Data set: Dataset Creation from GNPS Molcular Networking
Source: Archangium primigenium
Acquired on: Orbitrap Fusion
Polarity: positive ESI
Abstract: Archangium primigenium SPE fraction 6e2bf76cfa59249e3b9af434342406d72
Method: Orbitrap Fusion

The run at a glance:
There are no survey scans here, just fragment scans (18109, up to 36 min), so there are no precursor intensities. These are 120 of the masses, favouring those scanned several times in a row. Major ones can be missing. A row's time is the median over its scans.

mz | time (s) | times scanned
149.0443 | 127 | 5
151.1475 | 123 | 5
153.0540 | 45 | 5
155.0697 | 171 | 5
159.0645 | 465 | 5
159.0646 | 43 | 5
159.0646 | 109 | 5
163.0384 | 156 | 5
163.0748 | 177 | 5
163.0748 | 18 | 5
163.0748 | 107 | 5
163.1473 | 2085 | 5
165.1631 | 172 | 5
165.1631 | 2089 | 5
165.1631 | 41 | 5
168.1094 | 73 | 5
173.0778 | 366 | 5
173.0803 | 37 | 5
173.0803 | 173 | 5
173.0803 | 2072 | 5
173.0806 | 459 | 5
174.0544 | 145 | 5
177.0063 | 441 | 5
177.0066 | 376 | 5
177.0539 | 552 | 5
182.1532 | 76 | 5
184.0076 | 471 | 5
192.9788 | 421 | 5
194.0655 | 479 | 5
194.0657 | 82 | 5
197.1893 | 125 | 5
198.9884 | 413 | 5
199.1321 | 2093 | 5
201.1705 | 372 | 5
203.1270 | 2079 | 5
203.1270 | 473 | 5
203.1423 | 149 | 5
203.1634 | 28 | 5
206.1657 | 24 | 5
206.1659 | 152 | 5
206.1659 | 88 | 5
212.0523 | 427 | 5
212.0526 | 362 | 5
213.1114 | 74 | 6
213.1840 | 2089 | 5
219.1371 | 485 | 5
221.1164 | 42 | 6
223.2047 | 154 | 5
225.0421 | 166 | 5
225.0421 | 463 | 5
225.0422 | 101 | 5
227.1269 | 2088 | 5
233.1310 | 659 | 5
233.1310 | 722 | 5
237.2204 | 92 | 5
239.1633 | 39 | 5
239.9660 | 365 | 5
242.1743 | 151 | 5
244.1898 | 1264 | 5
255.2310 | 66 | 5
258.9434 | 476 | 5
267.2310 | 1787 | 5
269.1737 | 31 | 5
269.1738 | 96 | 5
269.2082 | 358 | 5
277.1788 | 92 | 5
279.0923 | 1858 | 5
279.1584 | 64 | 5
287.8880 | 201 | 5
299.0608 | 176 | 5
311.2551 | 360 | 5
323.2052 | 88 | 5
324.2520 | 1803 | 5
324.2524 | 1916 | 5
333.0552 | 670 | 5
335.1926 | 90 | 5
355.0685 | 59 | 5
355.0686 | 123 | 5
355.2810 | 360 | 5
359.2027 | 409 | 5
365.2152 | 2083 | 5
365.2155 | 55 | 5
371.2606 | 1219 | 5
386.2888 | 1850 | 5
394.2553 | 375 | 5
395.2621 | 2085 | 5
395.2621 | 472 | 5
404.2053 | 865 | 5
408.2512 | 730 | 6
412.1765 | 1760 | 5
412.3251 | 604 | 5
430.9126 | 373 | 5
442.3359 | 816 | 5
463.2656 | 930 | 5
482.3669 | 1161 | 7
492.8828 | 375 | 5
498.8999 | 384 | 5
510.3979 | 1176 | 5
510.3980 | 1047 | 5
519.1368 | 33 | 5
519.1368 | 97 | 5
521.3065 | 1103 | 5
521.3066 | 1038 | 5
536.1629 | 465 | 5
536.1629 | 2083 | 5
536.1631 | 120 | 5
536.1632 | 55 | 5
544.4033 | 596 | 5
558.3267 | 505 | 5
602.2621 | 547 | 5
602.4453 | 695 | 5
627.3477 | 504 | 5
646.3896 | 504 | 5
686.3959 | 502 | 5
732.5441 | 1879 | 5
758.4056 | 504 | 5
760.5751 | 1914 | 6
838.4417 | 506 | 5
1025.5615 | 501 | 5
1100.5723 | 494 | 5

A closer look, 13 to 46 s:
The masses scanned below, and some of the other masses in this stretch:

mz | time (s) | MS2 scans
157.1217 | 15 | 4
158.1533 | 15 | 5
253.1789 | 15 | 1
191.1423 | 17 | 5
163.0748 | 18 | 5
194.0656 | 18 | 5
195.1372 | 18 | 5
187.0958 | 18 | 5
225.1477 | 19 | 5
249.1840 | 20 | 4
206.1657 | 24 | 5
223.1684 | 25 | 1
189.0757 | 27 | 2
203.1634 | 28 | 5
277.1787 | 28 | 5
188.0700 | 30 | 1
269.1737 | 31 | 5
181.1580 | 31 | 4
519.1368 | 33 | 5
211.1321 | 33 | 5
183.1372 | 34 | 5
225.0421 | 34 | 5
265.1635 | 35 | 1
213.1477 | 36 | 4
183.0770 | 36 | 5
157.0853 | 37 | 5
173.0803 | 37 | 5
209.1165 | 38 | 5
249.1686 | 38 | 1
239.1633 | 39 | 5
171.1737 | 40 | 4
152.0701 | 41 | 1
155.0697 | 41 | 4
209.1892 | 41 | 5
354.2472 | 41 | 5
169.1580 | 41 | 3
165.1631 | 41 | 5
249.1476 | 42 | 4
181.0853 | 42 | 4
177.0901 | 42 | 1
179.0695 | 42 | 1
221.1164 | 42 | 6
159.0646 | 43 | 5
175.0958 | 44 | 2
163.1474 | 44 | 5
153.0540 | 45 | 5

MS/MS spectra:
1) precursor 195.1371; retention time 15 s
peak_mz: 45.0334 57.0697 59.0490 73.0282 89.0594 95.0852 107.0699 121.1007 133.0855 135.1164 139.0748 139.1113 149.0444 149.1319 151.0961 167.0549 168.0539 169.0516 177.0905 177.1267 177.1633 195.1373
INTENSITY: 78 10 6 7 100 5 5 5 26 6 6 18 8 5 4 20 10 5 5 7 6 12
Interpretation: C12H19O2+; most likely C12H18O2 as [M+H]+. No structure assigned. (p = 0.94).
Fragment ions: 45.0334 C2H5O+ | 57.0697 C4H9+ | 59.0490 C3H7O+ | 73.0282 C3H5O2+ | 95.0852 C7H11+ | 121.1007 C9H13+ loss of C3H6O2 | 135.1164 C10H15+ loss of C2H4O2 | 139.0748 C8H11O2+ loss of C4H8 | 139.1113 C9H15O+ loss of C3H4O | 149.1319 C11H17+ loss of CH2O2 | 177.1267 C12H17O+ loss of H2O | 195.1373 C12H19O2+ (precursor)

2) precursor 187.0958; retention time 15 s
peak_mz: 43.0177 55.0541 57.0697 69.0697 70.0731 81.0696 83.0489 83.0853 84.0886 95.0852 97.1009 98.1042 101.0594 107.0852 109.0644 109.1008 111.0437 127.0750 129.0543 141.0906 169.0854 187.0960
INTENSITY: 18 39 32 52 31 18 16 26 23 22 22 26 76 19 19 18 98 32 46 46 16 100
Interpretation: The ion is C9H15O4+. (p = 1.00).
Fragment ions: 43.0177 C2H3O+ | 55.0541 C4H7+ | 57.0697 C4H9+ | 69.0697 C5H9+ | 81.0696 C6H9+ | 83.0489 C5H7O+ | 83.0853 C6H11+ | 95.0852 C7H11+ loss of C2H4O4 | 97.1009 C7H13+ loss of C2H2O4 | 101.0594 C5H9O2+ loss of C4H6O2 | 107.0852 C8H11+ loss of CH4O4 | 109.0644 C7H9O+ loss of C2H6O3 | 109.1008 C8H13+ loss of CH2O4 | 111.0437 C6H7O2+ loss of C3H8O2 | 127.0750 C7H11O2+ loss of C2H4O2 | 129.0543 C6H9O3+ loss of C3H6O | 141.0906 C8H13O2+ loss of CH2O2 | 169.0854 C9H13O3+ loss of H2O | 187.0960 C9H15O4+ (precursor)

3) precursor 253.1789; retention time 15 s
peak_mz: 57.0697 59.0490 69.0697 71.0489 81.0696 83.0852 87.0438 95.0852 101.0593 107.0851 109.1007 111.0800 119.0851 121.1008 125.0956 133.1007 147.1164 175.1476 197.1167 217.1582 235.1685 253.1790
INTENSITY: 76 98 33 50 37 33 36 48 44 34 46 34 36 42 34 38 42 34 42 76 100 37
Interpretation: C15H25O3+; most likely C15H24O3 as [M+H]+. No structure assigned. (p = 0.97).
Fragment ions: 57.0697 C4H9+ | 59.0490 C3H7O+ | 69.0697 C5H9+ | 71.0489 C4H7O+ | 81.0696 C6H9+ | 83.0852 C6H11+ | 87.0438 C4H7O2+ | 95.0852 C7H11+ | 101.0593 C5H9O2+ | 107.0851 C8H11+ | 109.1007 C8H13+ | 111.0800 C7H11O+ | 119.0851 C9H11+ | 121.1008 C9H13+ | 125.0956 C8H13O+ | 147.1164 C11H15+ | 175.1476 C13H19+ loss of C2H6O3 | 197.1167 C11H17O3+ loss of C4H8 | 217.1582 C15H21O+ loss of 2 H2O | 235.1685 C15H23O2+ loss of H2O | 253.1790 C15H25O3+ (precursor)

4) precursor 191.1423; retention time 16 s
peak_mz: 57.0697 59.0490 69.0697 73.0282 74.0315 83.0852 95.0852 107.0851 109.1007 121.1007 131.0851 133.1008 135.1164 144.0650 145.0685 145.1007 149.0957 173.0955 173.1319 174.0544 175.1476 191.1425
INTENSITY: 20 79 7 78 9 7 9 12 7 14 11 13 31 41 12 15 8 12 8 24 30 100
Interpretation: The ion is C13H19O+. (p = 0.92).
Fragment ions: 57.0697 C4H9+ | 59.0490 C3H7O+ | 69.0697 C5H9+ | 83.0852 C6H11+ | 95.0852 C7H11+ loss of C6H8O | 107.0851 C8H11+ loss of C5H8O | 109.1007 C8H13+ loss of C5H6O | 121.1007 C9H13+ loss of C4H6O | 131.0851 C10H11+ loss of C3H8O | 135.1164 C10H15+ loss of C3H4O | 145.1007 C11H13+ loss of C2H6O | 149.0957 C10H13O+ loss of C3H6 | 173.1319 C13H17+ loss of H2O | 191.1425 C13H19O+ (precursor)

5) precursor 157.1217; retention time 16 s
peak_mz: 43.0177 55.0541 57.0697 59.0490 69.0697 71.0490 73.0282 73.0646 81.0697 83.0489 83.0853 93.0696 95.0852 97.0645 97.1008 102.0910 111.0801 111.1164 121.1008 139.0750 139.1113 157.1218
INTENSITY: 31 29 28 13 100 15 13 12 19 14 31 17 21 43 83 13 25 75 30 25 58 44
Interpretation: C9H17O2+; most likely C9H16O2 as [M+H]+. No structure assigned. (p = 0.99).
Fragment ions: 43.0177 C2H3O+ | 55.0541 C4H7+ | 57.0697 C4H9+ | 59.0490 C3H7O+ loss of C6H10O | 69.0697 C5H9+ loss of C4H8O2 | 71.0490 C4H7O+ loss of C5H10O | 73.0282 C3H5O2+ loss of C6H12 | 73.0646 C4H9O+ loss of C5H8O | 81.0697 C6H9+ loss of C3H8O2 | 83.0489 C5H7O+ loss of C4H10O | 83.0853 C6H11+ loss of C3H6O2 | 93.0696 C7H9+ | 95.0852 C7H11+ loss of C2H6O2 | 97.0645 C6H9O+ loss of C3H8O | 97.1008 C7H13+ loss of C2H4O2 | 111.0801 C7H11O+ loss of C2H6O | 111.1164 C8H15+ loss of CH2O2 | 121.1008 C9H13+ loss of 2 H2O | 139.1113 C9H15O+ loss of H2O | 157.1218 C9H17O2+ (precursor)

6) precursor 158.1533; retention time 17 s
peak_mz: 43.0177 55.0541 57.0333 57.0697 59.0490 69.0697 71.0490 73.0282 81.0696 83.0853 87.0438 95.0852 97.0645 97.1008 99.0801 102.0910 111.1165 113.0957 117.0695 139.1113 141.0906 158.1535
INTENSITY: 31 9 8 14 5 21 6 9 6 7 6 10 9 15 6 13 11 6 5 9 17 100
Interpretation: C9H20NO+; most likely C9H19NO as [M+H]+. No structure assigned. (p = 0.98).
Fragment ions: 43.0177 C2H3O+ | 55.0541 C4H7+ | 57.0333 C3H5O+ | 57.0697 C4H9+ | 59.0490 C3H7O+ loss of C6H13N | 69.0697 C5H9+ loss of C4H11NO | 71.0490 C4H7O+ loss of C5H13N | 81.0696 C6H9+ | 83.0853 C6H11+ loss of C3H9NO | 95.0852 C7H11+ | 97.1008 C7H13+ loss of C2H7NO | 99.0801 C6H11O+ loss of C3H9N | 102.0910 C5H12NO+ loss of C4H8 | 111.1165 C8H15+ loss of CH5NO | 113.0957 C7H13O+ loss of C2H7N | 158.1535 C9H20NO+ (precursor)

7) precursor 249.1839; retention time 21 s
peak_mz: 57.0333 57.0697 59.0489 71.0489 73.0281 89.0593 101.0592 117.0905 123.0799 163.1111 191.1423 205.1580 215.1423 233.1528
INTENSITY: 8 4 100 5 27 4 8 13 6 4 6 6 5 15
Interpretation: The ion is C16H25O2+. (p = 0.97).
Fragment ions: 57.0333 C3H5O+ | 57.0697 C4H9+ | 59.0489 C3H7O+ | 71.0489 C4H7O+ | 73.0281 C3H5O2+ | 101.0592 C5H9O2+ | 117.0905 C6H13O2+ | 123.0799 C8H11O+ | 163.1111 C11H15O+ loss of C5H10O | 191.1423 C13H19O+ loss of C3H6O | 205.1580 C14H21O+ loss of C2H4O | 215.1423 C15H19O+ | 233.1528 C15H21O2+ loss of CH4

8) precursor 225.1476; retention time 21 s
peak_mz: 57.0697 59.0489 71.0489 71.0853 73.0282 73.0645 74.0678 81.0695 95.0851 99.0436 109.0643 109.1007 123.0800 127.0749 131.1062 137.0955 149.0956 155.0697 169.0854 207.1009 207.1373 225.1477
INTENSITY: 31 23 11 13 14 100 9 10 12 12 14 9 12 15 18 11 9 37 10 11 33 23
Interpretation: The ion is C13H21O3+. (p = 1.00).
Fragment ions: 57.0697 C4H9+ | 59.0489 C3H7O+ | 71.0489 C4H7O+ | 71.0853 C5H11+ | 73.0282 C3H5O2+ | 73.0645 C4H9O+ | 81.0695 C6H9+ | 95.0851 C7H11+ | 99.0436 C5H7O2+ | 109.0643 C7H9O+ | 109.1007 C8H13+ | 123.0800 C8H11O+ | 127.0749 C7H11O2+ loss of C6H10O | 131.1062 C7H15O2+ loss of C6H6O | 137.0955 C9H13O+ loss of C4H8O2 | 149.0956 C10H13O+ loss of C3H8O2 | 155.0697 C8H11O3+ loss of C5H10 | 169.0854 C9H13O3+ loss of C4H8 | 207.1373 C13H19O2+ loss of H2O | 225.1477 C13H21O3+ (precursor)

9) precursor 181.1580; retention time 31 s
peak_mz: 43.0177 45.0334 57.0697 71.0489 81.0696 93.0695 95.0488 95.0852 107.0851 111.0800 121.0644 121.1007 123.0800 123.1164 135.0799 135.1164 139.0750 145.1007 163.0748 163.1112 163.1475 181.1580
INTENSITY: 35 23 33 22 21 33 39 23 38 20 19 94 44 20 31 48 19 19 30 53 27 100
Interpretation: C12H21O+; most likely C12H20O as [M+H]+. No structure assigned. (p = 0.78).
Fragment ions: 43.0177 C2H3O+ | 45.0334 C2H5O+ | 57.0697 C4H9+ | 71.0489 C4H7O+ | 81.0696 C6H9+ | 93.0695 C7H9+ loss of C5H12O | 95.0488 C6H7O+ loss of C6H14 | 95.0852 C7H11+ loss of C5H10O | 107.0851 C8H11+ loss of C4H10O | 111.0800 C7H11O+ loss of C5H10 | 121.1007 C9H13+ loss of C3H8O | 123.0800 C8H11O+ loss of C4H10 | 123.1164 C9H15+ loss of C3H6O | 135.1164 C10H15+ loss of C2H6O | 163.1475 C12H19+ loss of H2O | 181.1580 C12H21O+ (precursor)

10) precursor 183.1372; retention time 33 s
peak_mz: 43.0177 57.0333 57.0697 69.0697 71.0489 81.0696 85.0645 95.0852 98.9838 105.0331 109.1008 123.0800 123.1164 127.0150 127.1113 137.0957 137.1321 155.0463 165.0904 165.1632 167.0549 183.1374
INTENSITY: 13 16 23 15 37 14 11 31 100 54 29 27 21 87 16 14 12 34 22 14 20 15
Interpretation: C11H19O2+; most likely C11H18O2 as [M+H]+. No structure assigned.

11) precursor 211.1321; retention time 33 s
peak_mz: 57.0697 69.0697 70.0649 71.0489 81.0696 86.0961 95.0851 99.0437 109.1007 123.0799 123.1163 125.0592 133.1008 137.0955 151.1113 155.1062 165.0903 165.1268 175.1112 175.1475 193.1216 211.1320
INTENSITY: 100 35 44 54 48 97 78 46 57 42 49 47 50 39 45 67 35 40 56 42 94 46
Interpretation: Precursor loses H2O to 193.1216, 2 H2O to 175.1112, CH2O2 to 165.1268, C2H4O2 to 151.1113. Small ions: 165.1268 C11H17O+, 165.0903 C10H13O2+, 155.1062 C9H15O2+, 151.1113 C10H15O+, 137.0955 C9H13O+, 125.0592 C7H9O2+, 123.1163 C9H15+, 123.0799 C8H11O+, 109.1007 C8H13+, 99.0437 C5H7O2+, 95.0851 C7H11+, 86.0961 C5H12N+, 81.0696 C6H9+, 71.0489 C4H7O+, 69.0697 C5H9+, 57.0697 C4H9+. Often a marker: 86.0961 (leucine or isoleucine immonium); isomers are possible. No confident formula. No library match.

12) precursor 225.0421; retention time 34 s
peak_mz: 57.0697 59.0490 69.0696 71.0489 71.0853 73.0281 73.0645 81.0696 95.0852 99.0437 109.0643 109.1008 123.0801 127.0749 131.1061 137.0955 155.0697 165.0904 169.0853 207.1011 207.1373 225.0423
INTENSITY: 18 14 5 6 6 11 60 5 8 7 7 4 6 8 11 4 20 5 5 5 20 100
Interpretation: Small ions: 127.0749 C7H11O2+, 109.0643 C7H9O+, 99.0437 C5H7O2+, 81.0696 C6H9+, 73.0645 C4H9O+, 73.0281 C3H5O2+, 71.0853 C5H11+, 71.0489 C4H7O+, 69.0696 C5H9+, 59.0490 C3H7O+, 57.0697 C4H9+. No confident formula. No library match.

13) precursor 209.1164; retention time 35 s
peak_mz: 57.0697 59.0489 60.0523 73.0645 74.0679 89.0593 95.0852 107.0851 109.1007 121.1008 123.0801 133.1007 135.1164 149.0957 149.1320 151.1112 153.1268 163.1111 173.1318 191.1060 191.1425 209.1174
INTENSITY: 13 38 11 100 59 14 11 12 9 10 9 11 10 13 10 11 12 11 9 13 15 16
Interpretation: C12H17O3+; most likely C12H16O3 as [M+H]+. No structure assigned. (p = 0.85).
Fragment ions: 57.0697 C4H9+ | 59.0489 C3H7O+ | 73.0645 C4H9O+ | 95.0852 C7H11+ | 107.0851 C8H11+ | 109.1007 C8H13+ | 121.1008 C9H13+ loss of C3H4O3 | 123.0801 C8H11O+ loss of C4H6O2 | 135.1164 C10H15+ loss of C2H2O3 | 149.0957 C10H13O+ loss of C2H4O2 | 151.1112 C10H15O+ loss of C2H2O2 | 153.1268 C10H17O+ loss of C2O2 | 163.1111 C11H15O+ loss of CH2O2 | 191.1060 C12H15O2+ loss of H2O | 209.1174 C12H17O3+ (precursor)

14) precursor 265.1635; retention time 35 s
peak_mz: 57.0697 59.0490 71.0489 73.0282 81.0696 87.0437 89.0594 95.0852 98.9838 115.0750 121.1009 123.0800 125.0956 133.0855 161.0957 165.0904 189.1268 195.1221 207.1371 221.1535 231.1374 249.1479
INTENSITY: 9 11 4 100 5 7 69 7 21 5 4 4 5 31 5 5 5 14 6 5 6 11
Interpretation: C12H25O6+; most likely C12H24O6 as [M+H]+. No structure assigned. (p = 0.78).
Fragment ions: 57.0697 C4H9+ | 59.0490 C3H7O+ | 71.0489 C4H7O+ | 73.0282 C3H5O2+ | 81.0696 C6H9+ | 87.0437 C4H7O2+ | 89.0594 C4H9O2+ | 95.0852 C7H11+ | 115.0750 C6H11O2+ | 121.1009 C9H13+ | 123.0800 C8H11O+ | 125.0956 C8H13O+ | 161.0957 C11H13O+ | 165.0904 C10H13O2+ | 195.1221 C8H19O5+ loss of C4H6O

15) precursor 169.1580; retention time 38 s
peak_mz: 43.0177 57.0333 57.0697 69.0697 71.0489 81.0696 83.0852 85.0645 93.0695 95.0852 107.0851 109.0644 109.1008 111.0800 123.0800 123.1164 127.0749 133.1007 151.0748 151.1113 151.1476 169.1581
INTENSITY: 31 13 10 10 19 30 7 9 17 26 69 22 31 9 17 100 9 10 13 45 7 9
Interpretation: C11H21O+; most likely C11H20O as [M+H]+. No structure assigned. (p = 0.88).
Fragment ions: 43.0177 C2H3O+ | 57.0333 C3H5O+ | 57.0697 C4H9+ | 69.0697 C5H9+ | 71.0489 C4H7O+ loss of C7H14 | 81.0696 C6H9+ loss of C5H12O | 83.0852 C6H11+ loss of C5H10O | 85.0645 C5H9O+ loss of C6H12 | 95.0852 C7H11+ loss of C4H10O | 107.0851 C8H11+ | 109.1008 C8H13+ loss of C3H8O | 111.0800 C7H11O+ loss of C4H10 | 123.1164 C9H15+ loss of C2H6O | 151.1476 C11H19+ loss of H2O | 169.1581 C11H21O+ (precursor)

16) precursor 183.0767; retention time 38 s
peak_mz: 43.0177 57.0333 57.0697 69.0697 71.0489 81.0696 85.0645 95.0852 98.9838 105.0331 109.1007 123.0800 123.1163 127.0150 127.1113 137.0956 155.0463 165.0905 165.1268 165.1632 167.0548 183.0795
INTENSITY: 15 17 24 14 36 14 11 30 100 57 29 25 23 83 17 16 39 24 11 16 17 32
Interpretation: Ion formula probably C6H16O4P+. (p = 0.88).
Fragment ions: 43.0177 C2H3O+ | 57.0333 C3H5O+ | 57.0697 C4H9+ | 69.0697 C5H9+ | 71.0489 C4H7O+ | 81.0696 C6H9+ | 85.0645 C5H9O+ | 98.9838 H4O4P+ loss of C6H12 | 127.0150 C2H8O4P+ loss of C4H8 | 155.0463 C4H12O4P+ loss of C2H4 | 183.0795 C6H16O4P+ (precursor)

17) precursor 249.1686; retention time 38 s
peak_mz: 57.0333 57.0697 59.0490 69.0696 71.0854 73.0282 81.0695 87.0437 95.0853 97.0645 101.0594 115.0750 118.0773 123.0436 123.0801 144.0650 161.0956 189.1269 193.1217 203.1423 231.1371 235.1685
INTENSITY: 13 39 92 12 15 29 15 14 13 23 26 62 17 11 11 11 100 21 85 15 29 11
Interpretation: Ion formula probably C12H25O5+. (p = 0.69).
Fragment ions: 57.0333 C3H5O+ | 57.0697 C4H9+ | 59.0490 C3H7O+ | 69.0696 C5H9+ | 71.0854 C5H11+ | 73.0282 C3H5O2+ | 81.0695 C6H9+ | 87.0437 C4H7O2+ | 95.0853 C7H11+ | 97.0645 C6H9O+ | 101.0594 C5H9O2+ | 115.0750 C6H11O2+ | 118.0773 C9H10+• | 123.0436 C7H7O2+ | 123.0801 C8H11O+ | 161.0956 C11H13O+

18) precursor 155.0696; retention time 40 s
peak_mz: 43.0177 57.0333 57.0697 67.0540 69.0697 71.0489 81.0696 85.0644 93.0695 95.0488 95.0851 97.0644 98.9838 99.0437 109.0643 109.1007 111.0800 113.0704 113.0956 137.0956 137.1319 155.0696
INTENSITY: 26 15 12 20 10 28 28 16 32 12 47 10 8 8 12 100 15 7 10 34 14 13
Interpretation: C8H11O3+; most likely C8H10O3 as [M+H]+. No structure assigned. (p = 0.79).
Fragment ions: 43.0177 C2H3O+ | 57.0333 C3H5O+ loss of C5H6O2 | 57.0697 C4H9+ loss of C4H2O3 | 67.0540 C5H7+ loss of C3H4O3 | 69.0697 C5H9+ loss of C3H2O3 | 71.0489 C4H7O+ loss of C4H4O2 | 81.0696 C6H9+ loss of C2H2O3 | 85.0644 C5H9O+ loss of C3H2O2 | 93.0695 C7H9+ loss of CH2O3 | 95.0488 C6H7O+ loss of C2H4O2 | 97.0644 C6H9O+ loss of C2H2O2 | 99.0437 C5H7O2+ loss of C3H4O | 109.0643 C7H9O+ loss of CH2O2 | 111.0800 C7H11O+ loss of CO2 | 155.0696 C8H11O3+ (precursor)

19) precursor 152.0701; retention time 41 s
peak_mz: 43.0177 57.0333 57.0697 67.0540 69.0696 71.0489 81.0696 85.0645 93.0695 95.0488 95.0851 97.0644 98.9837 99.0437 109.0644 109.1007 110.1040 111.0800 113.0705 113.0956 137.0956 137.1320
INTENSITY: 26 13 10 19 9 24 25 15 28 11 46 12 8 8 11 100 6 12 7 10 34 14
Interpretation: The ion is C8H10NO2+. Much of the strong signal is not assigned to this ion.

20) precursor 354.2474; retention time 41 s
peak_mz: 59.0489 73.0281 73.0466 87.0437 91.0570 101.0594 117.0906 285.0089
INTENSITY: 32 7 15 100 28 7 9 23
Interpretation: Ion formula probably C16H36NO7+. (p = 0.83).
Fragment ions: 59.0489 C3H7O+ | 73.0281 C3H5O2+ | 87.0437 C4H7O2+ | 101.0594 C5H9O2+ | 117.0906 C6H13O2+

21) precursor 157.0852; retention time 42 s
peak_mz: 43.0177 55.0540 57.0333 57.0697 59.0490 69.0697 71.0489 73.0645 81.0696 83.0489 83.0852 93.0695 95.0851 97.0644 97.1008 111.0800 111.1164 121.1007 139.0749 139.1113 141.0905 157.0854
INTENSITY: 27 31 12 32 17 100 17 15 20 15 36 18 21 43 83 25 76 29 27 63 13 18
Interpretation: C8H13O3+; most likely C8H12O3 as [M+H]+. No structure assigned. (p = 0.74).
Fragment ions: 43.0177 C2H3O+ | 55.0540 C4H7+ | 57.0333 C3H5O+ | 57.0697 C4H9+ | 59.0490 C3H7O+ loss of C5H6O2 | 69.0697 C5H9+ loss of C3H4O3 | 71.0489 C4H7O+ loss of C4H6O2 | 73.0645 C4H9O+ loss of C4H4O2 | 81.0696 C6H9+ loss of C2H4O3 | 83.0489 C5H7O+ loss of C3H6O2 | 83.0852 C6H11+ loss of C2H2O3 | 93.0695 C7H9+ loss of CH2O2 + H2O | 95.0851 C7H11+ loss of CH2O3 | 97.0644 C6H9O+ loss of C2H4O2 | 111.0800 C7H11O+ loss of CH2O2 | 139.0749 C8H11O2+ loss of H2O | 157.0854 C8H13O3+ (precursor)

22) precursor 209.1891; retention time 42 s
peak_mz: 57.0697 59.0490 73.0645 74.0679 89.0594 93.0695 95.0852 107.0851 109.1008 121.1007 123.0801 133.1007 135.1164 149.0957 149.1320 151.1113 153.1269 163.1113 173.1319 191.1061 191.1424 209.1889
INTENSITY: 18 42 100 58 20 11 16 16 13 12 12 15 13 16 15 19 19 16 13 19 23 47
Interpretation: C14H25O+; most likely C14H24O as [M+H]+. No structure assigned. (p = 0.90).
Fragment ions: 57.0697 C4H9+ | 59.0490 C3H7O+ | 73.0645 C4H9O+ | 93.0695 C7H9+ | 95.0852 C7H11+ | 107.0851 C8H11+ | 109.1008 C8H13+ | 121.1007 C9H13+ loss of C5H12O | 123.0801 C8H11O+ loss of C6H14 | 135.1164 C10H15+ loss of C4H10O | 149.1320 C11H17+ loss of C3H8O | 151.1113 C10H15O+ loss of C4H10 | 153.1269 C10H17O+ loss of C4H8 | 209.1889 C14H25O+ (precursor)

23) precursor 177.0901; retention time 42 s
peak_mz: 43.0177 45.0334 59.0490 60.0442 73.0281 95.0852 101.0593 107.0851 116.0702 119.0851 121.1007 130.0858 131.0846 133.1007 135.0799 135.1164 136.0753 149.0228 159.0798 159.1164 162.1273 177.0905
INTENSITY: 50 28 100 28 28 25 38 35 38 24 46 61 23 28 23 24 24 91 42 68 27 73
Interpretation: C11H13O2+; most likely C11H12O2 as [M+H]+. No structure assigned. (p = 0.78).
Fragment ions: 43.0177 C2H3O+ | 45.0334 C2H5O+ | 59.0490 C3H7O+ | 73.0281 C3H5O2+ | 95.0852 C7H11+ loss of C4H2O2 | 101.0593 C5H9O2+ loss of C6H4 | 107.0851 C8H11+ loss of C3H2O2 | 119.0851 C9H11+ loss of C2H2O2 | 121.1007 C9H13+ loss of C2O2 | 131.0846 C10H11+ loss of CH2O2 | 135.0799 C9H11O+ loss of C2H2O | 159.0798 C11H11O+ loss of H2O | 177.0905 C11H13O2+ (precursor)

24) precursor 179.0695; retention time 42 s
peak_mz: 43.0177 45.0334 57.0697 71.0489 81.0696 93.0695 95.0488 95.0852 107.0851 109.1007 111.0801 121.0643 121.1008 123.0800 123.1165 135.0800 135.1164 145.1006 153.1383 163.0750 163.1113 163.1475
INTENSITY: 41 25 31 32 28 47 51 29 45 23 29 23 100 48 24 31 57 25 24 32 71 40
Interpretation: C10H11O3+; most likely C10H10O3 as [M+H]+. No structure assigned.

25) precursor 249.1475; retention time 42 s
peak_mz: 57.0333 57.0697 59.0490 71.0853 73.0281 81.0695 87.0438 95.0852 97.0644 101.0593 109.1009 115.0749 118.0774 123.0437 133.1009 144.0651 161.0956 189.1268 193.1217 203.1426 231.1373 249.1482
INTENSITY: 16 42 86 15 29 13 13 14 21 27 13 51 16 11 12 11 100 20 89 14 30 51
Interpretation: The ion is C15H21O3+. (p = 1.00).
Fragment ions: 57.0333 C3H5O+ | 57.0697 C4H9+ | 59.0490 C3H7O+ | 71.0853 C5H11+ | 73.0281 C3H5O2+ | 81.0695 C6H9+ | 87.0438 C4H7O2+ | 95.0852 C7H11+ | 97.0644 C6H9O+ | 101.0593 C5H9O2+ | 109.1009 C8H13+ | 115.0749 C6H11O2+ | 118.0774 C9H10+• | 123.0437 C7H7O2+ | 161.0956 C11H13O+ loss of C4H8O2 | 189.1268 C13H17O+ loss of C2H4O2 | 193.1217 C12H17O2+ loss of C3H4O | 203.1426 C14H19O+ loss of CH2O2 | 231.1373 C15H19O2+ loss of H2O | 249.1482 C15H21O3+ (precursor)

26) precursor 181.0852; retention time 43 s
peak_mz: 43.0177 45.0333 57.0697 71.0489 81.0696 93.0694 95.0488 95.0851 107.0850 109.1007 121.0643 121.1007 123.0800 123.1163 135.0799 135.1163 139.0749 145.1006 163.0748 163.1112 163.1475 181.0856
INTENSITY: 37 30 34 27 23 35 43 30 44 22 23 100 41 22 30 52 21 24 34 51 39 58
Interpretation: C10H13O3+; most likely C10H12O3 as [M+H]+. No structure assigned. (p = 0.97).
Fragment ions: 43.0177 C2H3O+ | 45.0333 C2H5O+ | 57.0697 C4H9+ | 71.0489 C4H7O+ | 81.0696 C6H9+ | 93.0694 C7H9+ loss of C3H4O3 | 95.0488 C6H7O+ loss of C4H6O2 | 95.0851 C7H11+ loss of C3H2O3 | 107.0850 C8H11+ loss of C2H2O3 | 109.1007 C8H13+ loss of C2O3 | 121.0643 C8H9O+ loss of C2H4O2 | 123.0800 C8H11O+ loss of C2H2O2 | 135.0799 C9H11O+ loss of CH2O2 | 139.0749 C8H11O2+ loss of C2H2O | 163.0748 C10H11O2+ loss of H2O | 181.0856 C10H13O3+ (precursor)

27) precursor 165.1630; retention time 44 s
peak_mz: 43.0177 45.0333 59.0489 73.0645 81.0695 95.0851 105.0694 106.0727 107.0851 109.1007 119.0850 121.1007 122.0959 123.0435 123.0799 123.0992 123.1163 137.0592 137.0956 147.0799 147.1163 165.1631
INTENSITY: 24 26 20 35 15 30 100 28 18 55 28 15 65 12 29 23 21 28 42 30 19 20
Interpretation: Ion formula probably C12H21+. Much of the strong signal is not assigned to this ion.

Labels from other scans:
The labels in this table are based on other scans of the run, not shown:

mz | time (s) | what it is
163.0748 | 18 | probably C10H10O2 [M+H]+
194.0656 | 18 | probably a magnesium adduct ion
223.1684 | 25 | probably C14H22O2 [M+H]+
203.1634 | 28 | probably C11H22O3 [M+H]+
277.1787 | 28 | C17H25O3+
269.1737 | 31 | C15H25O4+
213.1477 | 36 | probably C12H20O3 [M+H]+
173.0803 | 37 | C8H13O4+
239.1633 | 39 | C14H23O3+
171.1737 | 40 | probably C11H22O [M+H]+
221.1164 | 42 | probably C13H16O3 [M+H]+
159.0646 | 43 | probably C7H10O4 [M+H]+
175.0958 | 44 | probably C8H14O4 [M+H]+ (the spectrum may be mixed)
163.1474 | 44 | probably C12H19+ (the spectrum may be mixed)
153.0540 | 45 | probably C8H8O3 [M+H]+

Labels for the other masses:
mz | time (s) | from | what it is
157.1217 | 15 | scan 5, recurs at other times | probably C9H16O2 [M+H]+ (perhaps background, or a peak's tail)
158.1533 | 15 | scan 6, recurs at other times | probably C9H19NO [M+H]+ (perhaps background, or a peak's tail)
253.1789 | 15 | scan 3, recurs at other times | probably C15H24O3 [M+H]+ (perhaps background, or a peak's tail)
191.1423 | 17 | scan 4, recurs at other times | C13H19O+ (perhaps background, or a peak's tail)
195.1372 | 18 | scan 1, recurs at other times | probably C12H18O2 [M+H]+ (perhaps background, or a peak's tail)
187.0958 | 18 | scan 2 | C9H15O4+
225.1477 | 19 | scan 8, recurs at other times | C13H21O3+ (perhaps background, or a peak's tail)
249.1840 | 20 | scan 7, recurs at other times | C16H25O2+ (perhaps background, or a peak's tail)
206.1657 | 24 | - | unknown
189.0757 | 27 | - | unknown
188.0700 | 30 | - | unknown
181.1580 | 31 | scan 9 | probably C12H20O [M+H]+
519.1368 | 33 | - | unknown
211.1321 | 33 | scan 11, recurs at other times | unknown (perhaps background, or a peak's tail)
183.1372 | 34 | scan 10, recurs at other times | probably C11H18O2 [M+H]+ (perhaps background, or a peak's tail)
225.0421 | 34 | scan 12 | unknown
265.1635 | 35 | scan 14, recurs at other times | probably C12H24O6 [M+H]+ (perhaps background, or a peak's tail)
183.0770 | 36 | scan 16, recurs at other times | tentatively C6H16O4P+ (perhaps background, or a peak's tail)
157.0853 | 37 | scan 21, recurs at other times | probably C8H12O3 [M+H]+ (perhaps background, or a peak's tail)
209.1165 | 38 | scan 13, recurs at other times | probably C12H16O3 [M+H]+ (perhaps background, or a peak's tail)
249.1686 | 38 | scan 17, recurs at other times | tentatively C12H25O5+ (perhaps background, or a peak's tail)
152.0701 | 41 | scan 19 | probably C8H10NO2+ (the spectrum may be mixed)
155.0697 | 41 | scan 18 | probably C8H10O3 [M+H]+
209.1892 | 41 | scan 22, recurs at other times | probably C14H24O [M+H]+ (perhaps background, or a peak's tail)
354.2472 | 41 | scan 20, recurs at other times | tentatively C16H36NO7+ (perhaps background, or a peak's tail)
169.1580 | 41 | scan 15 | probably C11H20O [M+H]+
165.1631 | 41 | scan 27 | tentatively C12H21+ (the spectrum may be mixed)
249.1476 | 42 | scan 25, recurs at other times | C15H21O3+ (perhaps background, or a peak's tail)
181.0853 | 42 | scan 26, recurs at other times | probably C10H12O3 [M+H]+ (perhaps background, or a peak's tail)
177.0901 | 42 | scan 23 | probably C11H12O2 [M+H]+
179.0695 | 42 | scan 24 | probably C10H10O3 [M+H]+